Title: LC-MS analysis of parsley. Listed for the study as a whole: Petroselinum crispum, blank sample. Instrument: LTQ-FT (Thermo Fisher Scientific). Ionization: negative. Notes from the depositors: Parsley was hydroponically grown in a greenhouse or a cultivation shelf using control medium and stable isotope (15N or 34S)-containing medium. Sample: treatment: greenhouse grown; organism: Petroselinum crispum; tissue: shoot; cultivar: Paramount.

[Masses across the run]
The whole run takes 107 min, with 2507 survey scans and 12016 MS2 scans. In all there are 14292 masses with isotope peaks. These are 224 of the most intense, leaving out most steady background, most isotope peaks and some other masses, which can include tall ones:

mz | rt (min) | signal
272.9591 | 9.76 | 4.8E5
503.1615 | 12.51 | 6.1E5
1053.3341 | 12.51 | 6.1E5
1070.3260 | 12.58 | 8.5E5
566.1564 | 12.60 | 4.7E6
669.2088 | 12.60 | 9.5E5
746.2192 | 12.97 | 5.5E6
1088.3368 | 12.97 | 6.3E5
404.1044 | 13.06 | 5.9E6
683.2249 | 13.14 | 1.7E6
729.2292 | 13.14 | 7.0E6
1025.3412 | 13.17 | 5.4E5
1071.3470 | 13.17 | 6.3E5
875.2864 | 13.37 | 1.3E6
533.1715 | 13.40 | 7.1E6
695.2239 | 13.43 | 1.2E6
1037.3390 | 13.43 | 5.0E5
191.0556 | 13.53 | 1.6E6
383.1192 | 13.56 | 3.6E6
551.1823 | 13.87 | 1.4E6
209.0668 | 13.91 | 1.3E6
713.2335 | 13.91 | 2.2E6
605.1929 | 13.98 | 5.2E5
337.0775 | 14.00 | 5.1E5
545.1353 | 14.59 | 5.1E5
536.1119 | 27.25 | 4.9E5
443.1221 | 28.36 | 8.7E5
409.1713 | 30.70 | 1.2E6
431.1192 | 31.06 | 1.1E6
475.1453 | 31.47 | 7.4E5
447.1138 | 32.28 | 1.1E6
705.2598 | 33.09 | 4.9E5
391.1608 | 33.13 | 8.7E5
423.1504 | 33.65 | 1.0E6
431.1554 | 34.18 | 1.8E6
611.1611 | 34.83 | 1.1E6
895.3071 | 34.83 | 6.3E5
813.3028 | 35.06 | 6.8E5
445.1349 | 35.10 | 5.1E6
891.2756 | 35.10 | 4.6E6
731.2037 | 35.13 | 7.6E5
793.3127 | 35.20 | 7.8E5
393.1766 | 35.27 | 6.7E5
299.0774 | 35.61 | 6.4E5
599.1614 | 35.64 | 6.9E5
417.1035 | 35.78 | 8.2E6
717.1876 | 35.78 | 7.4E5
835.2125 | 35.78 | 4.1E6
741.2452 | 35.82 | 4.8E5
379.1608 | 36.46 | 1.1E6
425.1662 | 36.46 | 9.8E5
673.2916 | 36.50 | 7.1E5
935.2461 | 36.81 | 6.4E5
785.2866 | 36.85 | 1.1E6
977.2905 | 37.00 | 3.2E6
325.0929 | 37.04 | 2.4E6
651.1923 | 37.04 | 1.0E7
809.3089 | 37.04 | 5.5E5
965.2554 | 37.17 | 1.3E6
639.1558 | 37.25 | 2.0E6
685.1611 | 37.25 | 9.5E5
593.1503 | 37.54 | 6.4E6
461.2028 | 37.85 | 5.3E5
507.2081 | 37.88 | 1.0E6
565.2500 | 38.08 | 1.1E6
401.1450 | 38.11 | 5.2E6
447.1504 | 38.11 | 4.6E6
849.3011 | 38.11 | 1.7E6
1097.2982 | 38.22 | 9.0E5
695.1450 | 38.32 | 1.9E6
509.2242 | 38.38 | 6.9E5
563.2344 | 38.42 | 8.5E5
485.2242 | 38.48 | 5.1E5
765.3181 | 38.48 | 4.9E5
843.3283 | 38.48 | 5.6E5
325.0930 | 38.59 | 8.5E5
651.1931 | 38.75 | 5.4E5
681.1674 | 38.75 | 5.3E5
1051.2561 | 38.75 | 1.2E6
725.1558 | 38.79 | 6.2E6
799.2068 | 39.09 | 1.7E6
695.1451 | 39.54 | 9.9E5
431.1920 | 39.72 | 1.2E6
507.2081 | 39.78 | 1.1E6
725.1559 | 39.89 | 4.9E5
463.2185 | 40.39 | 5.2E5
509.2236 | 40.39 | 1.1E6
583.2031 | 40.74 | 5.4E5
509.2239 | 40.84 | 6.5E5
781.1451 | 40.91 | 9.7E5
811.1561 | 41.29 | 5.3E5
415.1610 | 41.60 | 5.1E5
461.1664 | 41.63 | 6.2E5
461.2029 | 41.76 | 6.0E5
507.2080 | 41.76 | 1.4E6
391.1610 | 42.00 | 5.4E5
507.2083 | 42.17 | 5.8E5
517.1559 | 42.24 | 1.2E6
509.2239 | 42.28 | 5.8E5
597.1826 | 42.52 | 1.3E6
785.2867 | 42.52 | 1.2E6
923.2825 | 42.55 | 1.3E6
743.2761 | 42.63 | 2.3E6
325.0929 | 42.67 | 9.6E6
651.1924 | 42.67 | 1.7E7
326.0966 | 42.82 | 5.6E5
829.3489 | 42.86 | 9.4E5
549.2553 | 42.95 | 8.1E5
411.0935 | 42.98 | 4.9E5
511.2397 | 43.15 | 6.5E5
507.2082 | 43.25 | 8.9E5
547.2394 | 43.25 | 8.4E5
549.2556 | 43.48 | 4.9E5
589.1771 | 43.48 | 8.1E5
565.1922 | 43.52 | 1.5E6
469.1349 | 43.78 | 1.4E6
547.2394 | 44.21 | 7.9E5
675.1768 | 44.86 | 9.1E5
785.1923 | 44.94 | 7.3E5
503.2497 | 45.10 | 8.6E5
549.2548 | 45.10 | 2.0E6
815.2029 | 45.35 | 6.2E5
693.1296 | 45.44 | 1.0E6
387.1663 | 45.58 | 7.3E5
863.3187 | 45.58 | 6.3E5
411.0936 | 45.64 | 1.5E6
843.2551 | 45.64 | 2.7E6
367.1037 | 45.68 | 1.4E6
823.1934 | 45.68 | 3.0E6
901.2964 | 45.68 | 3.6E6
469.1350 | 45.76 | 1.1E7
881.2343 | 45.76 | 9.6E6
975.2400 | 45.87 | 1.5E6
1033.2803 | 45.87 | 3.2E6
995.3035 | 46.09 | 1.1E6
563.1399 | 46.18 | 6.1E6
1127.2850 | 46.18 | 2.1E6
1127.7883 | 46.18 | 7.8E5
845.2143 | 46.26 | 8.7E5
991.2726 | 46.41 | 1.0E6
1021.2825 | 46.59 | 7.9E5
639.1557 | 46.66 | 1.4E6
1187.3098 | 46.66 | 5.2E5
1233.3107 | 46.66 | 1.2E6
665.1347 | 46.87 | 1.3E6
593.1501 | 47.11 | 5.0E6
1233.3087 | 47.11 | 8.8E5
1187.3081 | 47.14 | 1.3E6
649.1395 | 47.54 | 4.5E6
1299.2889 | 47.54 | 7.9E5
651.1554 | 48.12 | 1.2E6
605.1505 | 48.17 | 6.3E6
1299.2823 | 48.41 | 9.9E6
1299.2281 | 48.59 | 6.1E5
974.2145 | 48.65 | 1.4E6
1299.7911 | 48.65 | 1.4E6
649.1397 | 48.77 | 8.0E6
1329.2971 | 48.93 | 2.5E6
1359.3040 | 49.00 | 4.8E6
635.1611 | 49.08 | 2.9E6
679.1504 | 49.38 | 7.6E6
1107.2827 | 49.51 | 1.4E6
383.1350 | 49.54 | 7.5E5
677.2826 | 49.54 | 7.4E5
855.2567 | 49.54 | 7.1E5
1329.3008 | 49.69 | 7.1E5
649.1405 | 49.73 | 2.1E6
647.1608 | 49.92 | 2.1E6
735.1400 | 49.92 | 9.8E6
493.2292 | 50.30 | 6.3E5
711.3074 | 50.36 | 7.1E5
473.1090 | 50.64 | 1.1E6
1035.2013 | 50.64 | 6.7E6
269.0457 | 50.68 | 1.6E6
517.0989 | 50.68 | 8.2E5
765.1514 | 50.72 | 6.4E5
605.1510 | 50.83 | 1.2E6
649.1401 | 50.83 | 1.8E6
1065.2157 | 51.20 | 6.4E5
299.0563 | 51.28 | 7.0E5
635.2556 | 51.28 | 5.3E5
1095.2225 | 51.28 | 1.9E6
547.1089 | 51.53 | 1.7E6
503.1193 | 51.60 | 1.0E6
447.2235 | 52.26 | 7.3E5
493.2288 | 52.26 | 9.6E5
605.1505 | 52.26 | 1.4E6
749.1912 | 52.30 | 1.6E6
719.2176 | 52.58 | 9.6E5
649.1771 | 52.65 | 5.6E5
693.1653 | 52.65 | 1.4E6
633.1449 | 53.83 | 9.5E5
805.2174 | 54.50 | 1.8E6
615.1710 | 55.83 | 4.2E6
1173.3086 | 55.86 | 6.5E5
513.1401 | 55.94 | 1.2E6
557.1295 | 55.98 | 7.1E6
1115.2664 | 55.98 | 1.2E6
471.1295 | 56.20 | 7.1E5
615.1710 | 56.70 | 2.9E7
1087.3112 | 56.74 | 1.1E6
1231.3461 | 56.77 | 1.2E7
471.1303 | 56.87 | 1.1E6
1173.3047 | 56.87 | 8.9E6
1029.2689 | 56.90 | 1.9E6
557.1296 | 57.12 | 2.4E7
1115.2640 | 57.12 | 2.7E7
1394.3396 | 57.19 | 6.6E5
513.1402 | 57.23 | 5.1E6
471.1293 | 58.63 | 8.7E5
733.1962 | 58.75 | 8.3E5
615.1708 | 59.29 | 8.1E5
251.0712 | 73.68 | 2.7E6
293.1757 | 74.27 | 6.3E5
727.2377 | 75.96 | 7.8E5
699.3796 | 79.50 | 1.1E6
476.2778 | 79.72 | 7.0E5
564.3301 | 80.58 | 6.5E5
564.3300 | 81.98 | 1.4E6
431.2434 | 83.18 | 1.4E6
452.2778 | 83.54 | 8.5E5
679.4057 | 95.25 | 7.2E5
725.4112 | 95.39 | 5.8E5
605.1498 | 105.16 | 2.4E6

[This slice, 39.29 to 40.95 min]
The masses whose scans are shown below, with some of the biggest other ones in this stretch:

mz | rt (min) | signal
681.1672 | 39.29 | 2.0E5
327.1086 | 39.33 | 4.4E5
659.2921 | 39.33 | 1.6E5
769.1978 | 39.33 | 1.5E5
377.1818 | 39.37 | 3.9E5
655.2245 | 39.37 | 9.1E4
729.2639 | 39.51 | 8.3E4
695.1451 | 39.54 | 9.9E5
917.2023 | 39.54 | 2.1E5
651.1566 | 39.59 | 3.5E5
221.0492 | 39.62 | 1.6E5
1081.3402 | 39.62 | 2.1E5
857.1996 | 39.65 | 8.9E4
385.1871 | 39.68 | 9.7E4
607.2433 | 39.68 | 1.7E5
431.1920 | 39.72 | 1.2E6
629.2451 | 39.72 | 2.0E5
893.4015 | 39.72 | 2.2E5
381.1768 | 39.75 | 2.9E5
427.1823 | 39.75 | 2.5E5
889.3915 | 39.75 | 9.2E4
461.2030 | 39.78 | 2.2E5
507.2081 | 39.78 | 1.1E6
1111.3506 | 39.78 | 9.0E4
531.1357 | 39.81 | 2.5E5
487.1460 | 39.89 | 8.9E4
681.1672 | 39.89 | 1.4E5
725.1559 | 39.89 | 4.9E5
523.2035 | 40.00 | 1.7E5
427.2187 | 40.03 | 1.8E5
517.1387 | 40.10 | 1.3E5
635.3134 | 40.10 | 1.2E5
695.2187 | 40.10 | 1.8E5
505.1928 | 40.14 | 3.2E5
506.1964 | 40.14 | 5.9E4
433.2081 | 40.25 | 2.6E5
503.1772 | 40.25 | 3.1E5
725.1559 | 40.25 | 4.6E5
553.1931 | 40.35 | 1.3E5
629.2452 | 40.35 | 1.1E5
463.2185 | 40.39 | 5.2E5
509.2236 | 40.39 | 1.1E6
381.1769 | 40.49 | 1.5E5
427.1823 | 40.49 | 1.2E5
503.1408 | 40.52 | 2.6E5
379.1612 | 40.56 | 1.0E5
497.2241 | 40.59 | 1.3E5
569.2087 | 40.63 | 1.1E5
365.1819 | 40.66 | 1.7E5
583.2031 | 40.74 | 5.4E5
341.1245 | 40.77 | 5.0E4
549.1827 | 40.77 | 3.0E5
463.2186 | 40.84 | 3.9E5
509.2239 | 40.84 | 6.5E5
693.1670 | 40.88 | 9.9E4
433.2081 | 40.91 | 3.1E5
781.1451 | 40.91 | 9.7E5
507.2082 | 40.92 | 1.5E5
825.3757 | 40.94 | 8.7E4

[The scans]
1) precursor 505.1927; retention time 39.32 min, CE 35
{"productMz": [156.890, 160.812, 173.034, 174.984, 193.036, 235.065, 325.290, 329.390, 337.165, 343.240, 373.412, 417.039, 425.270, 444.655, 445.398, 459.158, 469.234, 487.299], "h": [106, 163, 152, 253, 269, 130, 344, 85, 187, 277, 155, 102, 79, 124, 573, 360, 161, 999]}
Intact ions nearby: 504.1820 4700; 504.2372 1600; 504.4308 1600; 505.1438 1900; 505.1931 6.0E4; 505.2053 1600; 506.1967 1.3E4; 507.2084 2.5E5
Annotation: Best ion formula, uncertain: C22H33O13-. Some main peaks are unassigned, so the spectrum may be mixed.

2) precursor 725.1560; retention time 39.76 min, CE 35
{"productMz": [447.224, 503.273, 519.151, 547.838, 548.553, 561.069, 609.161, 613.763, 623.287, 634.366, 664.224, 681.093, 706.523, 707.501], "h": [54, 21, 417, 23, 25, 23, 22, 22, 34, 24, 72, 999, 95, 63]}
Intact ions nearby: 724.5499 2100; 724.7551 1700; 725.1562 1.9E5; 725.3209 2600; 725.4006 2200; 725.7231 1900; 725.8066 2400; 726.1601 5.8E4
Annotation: Best ion formula, uncertain: C31H33O20-. A better scan would help confirm this.
Assigned peaks:
- 519.151: C25H27O12-
- 681.093: C28H25O20- (C3H8 lost)

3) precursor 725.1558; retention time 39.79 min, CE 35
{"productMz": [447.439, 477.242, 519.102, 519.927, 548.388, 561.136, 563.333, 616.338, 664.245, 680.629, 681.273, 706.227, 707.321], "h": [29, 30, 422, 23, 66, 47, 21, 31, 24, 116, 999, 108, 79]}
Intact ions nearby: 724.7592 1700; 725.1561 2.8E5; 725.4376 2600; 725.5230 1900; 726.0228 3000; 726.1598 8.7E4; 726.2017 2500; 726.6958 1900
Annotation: Best ion formula, uncertain: C31H33O20-. A better scan would help confirm this. Some main peaks are unassigned, so the spectrum may be mixed.

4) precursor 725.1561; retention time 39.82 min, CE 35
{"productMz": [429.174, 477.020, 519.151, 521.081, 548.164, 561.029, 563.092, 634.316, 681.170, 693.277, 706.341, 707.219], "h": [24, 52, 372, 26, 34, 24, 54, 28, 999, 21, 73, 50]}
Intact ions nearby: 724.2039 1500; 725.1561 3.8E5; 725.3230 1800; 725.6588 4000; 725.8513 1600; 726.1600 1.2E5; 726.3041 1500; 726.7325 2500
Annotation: Best ion formula, uncertain: C31H33O20-. A better scan would help confirm this.
Assigned peaks:
- 519.151: C25H27O12-
- 681.170: C30H33O18- (CO2 lost)

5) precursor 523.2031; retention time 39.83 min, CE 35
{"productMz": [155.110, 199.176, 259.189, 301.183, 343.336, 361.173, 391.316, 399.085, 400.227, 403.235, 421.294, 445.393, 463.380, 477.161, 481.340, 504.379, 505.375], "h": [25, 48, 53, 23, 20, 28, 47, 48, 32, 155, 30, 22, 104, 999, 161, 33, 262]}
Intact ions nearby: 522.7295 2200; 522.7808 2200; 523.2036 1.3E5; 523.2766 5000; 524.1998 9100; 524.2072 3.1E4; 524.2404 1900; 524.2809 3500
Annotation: Precursor loses C2H6O to 477.161. Candidate ion formulas, none certain: C22H35O14-, score 0.48.

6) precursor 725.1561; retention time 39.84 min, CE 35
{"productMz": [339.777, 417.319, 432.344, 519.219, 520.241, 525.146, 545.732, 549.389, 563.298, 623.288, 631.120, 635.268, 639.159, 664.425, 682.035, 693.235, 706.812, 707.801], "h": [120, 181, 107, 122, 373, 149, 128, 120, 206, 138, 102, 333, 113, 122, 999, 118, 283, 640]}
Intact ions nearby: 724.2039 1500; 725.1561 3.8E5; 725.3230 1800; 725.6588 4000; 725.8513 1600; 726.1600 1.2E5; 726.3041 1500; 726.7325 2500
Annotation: Best ion formula, uncertain: C31H33O20-. A better scan would help confirm this. Some main peaks are unassigned, so the spectrum may be mixed.

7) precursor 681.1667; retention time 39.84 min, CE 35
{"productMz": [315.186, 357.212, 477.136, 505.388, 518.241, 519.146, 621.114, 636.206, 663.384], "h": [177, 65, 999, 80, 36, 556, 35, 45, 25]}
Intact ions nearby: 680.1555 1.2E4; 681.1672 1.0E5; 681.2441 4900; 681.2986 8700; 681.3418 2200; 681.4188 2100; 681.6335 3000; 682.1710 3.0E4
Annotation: Elutes with scan 4, whose fragments include this mass, so it may be a piece formed before the scan. Going by this scan only: Best ion formula, uncertain: C30H33O18-. A better scan would help confirm this.

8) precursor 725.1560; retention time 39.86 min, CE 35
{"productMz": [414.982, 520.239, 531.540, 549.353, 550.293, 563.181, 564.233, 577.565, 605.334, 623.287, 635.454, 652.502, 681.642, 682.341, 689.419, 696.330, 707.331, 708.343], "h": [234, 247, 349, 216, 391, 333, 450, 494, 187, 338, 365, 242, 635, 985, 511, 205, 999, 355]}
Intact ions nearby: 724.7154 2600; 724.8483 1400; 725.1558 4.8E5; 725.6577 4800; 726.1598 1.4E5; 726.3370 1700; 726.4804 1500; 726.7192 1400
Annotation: Best ion formula, uncertain: C31H33O20-. A better scan would help confirm this. Some main peaks are unassigned, so the spectrum may be mixed.

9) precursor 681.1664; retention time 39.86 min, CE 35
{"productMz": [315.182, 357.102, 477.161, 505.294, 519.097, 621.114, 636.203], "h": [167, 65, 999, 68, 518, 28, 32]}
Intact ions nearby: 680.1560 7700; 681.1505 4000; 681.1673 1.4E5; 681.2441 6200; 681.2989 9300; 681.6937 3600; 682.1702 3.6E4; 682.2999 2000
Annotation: Elutes with scan 4, which has this ion among its fragments, so it may be a piece broken off in the ion source. From this scan alone: Best ion formula, uncertain: C30H33O18-. A better scan would help confirm this.

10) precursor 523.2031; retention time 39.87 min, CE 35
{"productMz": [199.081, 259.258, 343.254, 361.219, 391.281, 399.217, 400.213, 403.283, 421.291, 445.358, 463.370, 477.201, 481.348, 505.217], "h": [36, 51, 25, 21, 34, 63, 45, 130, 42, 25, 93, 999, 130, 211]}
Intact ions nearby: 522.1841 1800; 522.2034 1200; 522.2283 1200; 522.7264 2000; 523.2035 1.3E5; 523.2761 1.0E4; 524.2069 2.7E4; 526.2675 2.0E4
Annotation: Candidate ion formulas, none certain: C23H31N4O10-, score 0.10.

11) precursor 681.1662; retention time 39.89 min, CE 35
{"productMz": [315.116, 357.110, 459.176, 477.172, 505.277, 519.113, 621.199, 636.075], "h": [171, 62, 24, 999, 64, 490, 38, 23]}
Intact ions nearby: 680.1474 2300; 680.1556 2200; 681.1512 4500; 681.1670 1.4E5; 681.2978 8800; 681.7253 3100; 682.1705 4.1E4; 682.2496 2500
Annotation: Comes out with scan 4, which has this ion among its fragments, so it may be a piece formed before the scan. Going by this scan only: Best ion formula, uncertain: C30H33O18-. A better scan would help confirm this.

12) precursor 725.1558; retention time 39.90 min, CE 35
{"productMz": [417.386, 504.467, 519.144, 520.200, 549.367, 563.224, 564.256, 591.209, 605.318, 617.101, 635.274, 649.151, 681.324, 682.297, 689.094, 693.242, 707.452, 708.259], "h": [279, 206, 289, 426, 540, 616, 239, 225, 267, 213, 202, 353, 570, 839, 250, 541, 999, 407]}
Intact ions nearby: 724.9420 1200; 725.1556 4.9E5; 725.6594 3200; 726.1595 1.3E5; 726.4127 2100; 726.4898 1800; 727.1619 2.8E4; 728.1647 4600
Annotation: Best ion formula, uncertain: C31H33O20-. A better scan would help confirm this. Some main peaks are unassigned, so the spectrum may be mixed.

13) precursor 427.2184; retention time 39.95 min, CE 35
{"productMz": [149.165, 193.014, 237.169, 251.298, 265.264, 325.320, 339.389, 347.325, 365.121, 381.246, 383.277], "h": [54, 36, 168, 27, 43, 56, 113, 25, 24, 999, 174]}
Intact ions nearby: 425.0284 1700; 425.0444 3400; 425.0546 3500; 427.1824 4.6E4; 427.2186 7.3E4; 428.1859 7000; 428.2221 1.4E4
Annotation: Candidate ion formulas, none certain: C22H36ClN2O2S-, score 0.08.

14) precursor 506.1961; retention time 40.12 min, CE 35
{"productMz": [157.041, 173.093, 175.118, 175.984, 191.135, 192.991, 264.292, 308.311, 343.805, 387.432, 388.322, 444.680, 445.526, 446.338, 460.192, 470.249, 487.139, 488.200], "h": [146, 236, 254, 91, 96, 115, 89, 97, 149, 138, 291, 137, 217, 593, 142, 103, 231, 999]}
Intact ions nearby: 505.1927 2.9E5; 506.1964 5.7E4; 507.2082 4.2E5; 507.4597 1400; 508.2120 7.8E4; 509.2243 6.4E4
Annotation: Precursor loses CH2O2 to 460.192.

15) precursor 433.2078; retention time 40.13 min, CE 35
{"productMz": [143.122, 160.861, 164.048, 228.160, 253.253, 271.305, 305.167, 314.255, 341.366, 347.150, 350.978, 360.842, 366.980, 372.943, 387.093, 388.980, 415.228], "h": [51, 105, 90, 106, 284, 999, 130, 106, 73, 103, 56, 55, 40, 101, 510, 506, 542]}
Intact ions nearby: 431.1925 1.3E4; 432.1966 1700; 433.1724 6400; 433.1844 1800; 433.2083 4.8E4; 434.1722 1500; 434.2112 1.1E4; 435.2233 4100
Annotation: Best ion formula, uncertain: C20H33O10-. A better scan would help confirm this. Some main peaks are unassigned, so the spectrum may be mixed.

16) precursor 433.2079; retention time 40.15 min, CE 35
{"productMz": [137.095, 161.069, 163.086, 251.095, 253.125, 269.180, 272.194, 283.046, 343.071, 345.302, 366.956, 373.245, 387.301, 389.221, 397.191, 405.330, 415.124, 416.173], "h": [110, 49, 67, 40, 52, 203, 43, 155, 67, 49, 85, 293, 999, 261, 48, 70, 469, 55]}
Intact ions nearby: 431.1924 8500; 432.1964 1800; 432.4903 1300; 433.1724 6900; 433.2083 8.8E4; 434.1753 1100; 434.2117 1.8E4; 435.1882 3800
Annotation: Best ion formula, uncertain: C20H33O10-. A better scan would help confirm this. Some main peaks are unassigned, so the spectrum may be mixed.

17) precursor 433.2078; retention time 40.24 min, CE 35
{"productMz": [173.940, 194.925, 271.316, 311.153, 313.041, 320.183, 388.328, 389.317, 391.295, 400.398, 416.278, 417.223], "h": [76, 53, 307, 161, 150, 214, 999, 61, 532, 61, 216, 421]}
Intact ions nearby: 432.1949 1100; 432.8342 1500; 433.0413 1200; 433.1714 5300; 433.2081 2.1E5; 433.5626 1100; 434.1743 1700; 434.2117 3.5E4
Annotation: Best ion formula, uncertain: C20H33O10-. A better scan would help confirm this. Some main peaks are unassigned, so the spectrum may be mixed.

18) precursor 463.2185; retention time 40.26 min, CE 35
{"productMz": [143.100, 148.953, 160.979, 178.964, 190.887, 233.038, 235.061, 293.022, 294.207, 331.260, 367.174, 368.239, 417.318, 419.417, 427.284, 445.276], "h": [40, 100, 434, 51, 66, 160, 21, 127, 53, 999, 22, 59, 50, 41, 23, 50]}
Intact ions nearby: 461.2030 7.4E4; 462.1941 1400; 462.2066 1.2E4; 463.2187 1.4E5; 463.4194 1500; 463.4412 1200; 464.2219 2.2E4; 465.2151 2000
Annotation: Best ion formula, uncertain: C21H35O11-. A better scan would help confirm this. Some main peaks are unassigned, so the spectrum may be mixed.

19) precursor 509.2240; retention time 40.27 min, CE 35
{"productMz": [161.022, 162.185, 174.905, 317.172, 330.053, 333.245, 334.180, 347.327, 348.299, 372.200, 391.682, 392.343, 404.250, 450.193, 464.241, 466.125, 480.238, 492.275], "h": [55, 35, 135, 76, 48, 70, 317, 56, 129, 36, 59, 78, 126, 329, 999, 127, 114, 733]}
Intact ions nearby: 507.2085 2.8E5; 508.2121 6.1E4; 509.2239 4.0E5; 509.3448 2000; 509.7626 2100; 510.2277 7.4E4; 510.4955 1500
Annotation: Best ion formula, uncertain: C22H37O13-. This ion alone may not settle the call. Some main peaks are unassigned, so the spectrum may be mixed.

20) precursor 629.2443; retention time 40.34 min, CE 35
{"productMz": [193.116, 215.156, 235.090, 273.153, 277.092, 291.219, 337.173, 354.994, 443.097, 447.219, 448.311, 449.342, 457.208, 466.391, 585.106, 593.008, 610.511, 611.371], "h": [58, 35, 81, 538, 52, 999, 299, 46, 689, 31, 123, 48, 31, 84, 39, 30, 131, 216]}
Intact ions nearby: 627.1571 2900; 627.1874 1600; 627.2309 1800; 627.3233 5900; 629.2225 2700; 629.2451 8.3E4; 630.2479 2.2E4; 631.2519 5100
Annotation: Best ion formula, uncertain: C29H41O15-. A better scan would help confirm this. Some main peaks are unassigned, so the spectrum may be mixed.

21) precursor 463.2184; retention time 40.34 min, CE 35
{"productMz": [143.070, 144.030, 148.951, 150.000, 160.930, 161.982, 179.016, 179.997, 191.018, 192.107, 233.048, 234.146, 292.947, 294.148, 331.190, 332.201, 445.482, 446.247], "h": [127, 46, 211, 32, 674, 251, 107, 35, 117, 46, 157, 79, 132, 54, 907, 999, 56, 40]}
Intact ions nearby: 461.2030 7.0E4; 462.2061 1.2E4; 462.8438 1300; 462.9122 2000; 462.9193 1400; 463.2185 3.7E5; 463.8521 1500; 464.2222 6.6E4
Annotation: Best ion formula, uncertain: C21H35O11-. This ion alone may not settle the call.

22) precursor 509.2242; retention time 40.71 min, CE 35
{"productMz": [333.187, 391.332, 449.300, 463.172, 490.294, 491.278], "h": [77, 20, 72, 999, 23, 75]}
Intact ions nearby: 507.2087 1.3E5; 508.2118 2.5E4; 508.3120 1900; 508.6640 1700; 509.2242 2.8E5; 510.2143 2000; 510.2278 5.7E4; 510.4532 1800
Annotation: Best ion formula, uncertain: C22H37O13-. A better scan would help confirm this. Some main peaks are unassigned, so the spectrum may be mixed.

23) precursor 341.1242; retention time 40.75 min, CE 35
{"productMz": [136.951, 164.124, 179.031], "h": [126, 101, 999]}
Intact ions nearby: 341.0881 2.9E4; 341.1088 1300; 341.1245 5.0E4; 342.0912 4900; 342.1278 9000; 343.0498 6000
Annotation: The ion is C16H21O8-. Some main peaks are unassigned, so the spectrum may be mixed.

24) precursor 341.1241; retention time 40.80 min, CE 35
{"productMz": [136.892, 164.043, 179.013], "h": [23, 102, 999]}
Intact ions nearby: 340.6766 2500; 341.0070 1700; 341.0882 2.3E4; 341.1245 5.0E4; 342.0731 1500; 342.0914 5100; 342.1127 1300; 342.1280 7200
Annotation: Best ion formula, uncertain: C16H21O8-. A better scan would help confirm this.

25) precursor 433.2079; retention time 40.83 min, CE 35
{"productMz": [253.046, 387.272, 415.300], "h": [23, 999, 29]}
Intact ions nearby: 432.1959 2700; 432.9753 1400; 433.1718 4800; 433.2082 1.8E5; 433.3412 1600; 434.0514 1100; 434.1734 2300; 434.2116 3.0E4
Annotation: The ion is C20H33O10-. A better scan would help confirm this. Some main peaks are unassigned, so the spectrum may be mixed.

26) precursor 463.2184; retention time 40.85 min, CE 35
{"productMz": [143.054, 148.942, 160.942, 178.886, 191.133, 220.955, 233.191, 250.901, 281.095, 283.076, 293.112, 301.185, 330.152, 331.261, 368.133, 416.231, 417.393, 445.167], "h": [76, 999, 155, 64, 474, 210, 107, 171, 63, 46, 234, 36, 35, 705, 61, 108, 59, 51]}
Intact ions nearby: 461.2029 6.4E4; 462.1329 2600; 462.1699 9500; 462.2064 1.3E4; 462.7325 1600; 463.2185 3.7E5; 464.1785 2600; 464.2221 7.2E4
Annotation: Best ion formula, uncertain: C21H35O11-. A better scan would help confirm this. Some main peaks are unassigned, so the spectrum may be mixed.

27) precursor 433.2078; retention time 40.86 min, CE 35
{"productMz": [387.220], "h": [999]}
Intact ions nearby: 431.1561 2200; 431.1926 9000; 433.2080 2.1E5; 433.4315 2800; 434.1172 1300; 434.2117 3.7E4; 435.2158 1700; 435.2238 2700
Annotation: The ion is C20H33O10-. A better scan would help confirm this. Some main peaks are unassigned, so the spectrum may be mixed.

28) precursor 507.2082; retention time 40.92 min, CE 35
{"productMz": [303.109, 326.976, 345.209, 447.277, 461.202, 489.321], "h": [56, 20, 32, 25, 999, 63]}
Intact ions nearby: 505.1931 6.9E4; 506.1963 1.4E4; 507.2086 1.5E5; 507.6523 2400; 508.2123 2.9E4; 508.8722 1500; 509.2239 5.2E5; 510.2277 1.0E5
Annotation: Precursor ion composition C22H35O13-; no structure assigned.
Assigned peaks:
- 303.109: C13H19O8-
- 461.202: C21H33O11- (CH2O2 lost)

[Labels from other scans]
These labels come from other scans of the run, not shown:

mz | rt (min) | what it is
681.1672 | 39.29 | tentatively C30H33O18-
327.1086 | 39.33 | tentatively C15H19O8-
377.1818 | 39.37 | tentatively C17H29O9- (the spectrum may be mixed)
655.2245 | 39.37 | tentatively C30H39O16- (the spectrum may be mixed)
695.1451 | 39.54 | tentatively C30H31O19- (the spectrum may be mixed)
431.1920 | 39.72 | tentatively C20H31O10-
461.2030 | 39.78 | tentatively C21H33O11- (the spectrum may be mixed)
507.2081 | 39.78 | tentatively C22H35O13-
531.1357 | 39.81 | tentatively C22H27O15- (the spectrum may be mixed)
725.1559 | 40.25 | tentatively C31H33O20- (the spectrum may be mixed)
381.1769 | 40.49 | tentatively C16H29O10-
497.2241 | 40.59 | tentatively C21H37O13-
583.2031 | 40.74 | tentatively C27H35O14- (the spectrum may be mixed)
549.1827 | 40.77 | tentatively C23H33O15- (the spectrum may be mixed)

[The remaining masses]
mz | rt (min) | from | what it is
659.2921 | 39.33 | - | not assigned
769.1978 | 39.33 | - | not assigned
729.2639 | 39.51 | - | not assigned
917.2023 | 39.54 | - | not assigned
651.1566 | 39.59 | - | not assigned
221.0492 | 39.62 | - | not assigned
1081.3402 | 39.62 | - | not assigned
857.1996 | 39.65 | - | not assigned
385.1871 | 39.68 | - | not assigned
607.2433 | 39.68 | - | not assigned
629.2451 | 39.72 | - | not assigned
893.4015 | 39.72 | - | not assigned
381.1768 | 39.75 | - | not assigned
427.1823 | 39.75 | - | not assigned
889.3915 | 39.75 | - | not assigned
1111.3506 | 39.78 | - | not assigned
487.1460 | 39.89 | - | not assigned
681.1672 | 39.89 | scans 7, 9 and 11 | tentatively C30H33O18-
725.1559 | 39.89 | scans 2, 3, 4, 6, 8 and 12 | tentatively C31H33O20-
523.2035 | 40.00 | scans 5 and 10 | not assigned
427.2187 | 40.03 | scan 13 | not assigned
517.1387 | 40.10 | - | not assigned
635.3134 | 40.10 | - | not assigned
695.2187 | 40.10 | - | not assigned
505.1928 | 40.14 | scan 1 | tentatively C22H33O13- (the spectrum may be mixed)
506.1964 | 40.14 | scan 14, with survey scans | probably an isotope peak of 505.1928
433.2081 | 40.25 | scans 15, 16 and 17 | tentatively C20H33O10- (the spectrum may be mixed)
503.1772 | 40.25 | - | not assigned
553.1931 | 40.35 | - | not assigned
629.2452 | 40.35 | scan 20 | tentatively C29H41O15- (the spectrum may be mixed)
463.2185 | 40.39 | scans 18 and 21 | tentatively C21H35O11- (the spectrum may be mixed)
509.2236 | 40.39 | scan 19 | tentatively C22H37O13- (the spectrum may be mixed)
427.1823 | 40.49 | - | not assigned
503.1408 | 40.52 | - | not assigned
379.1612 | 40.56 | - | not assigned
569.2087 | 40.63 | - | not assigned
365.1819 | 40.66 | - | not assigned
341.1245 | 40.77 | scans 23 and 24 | probably C16H21O8- (the spectrum may be mixed)
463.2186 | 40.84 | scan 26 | tentatively C21H35O11- (the spectrum may be mixed)
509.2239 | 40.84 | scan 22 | tentatively C22H37O13- (the spectrum may be mixed)
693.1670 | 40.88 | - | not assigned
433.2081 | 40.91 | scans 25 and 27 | probably C20H33O10- (the spectrum may be mixed)
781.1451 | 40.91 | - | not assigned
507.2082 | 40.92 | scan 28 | C22H35O13-
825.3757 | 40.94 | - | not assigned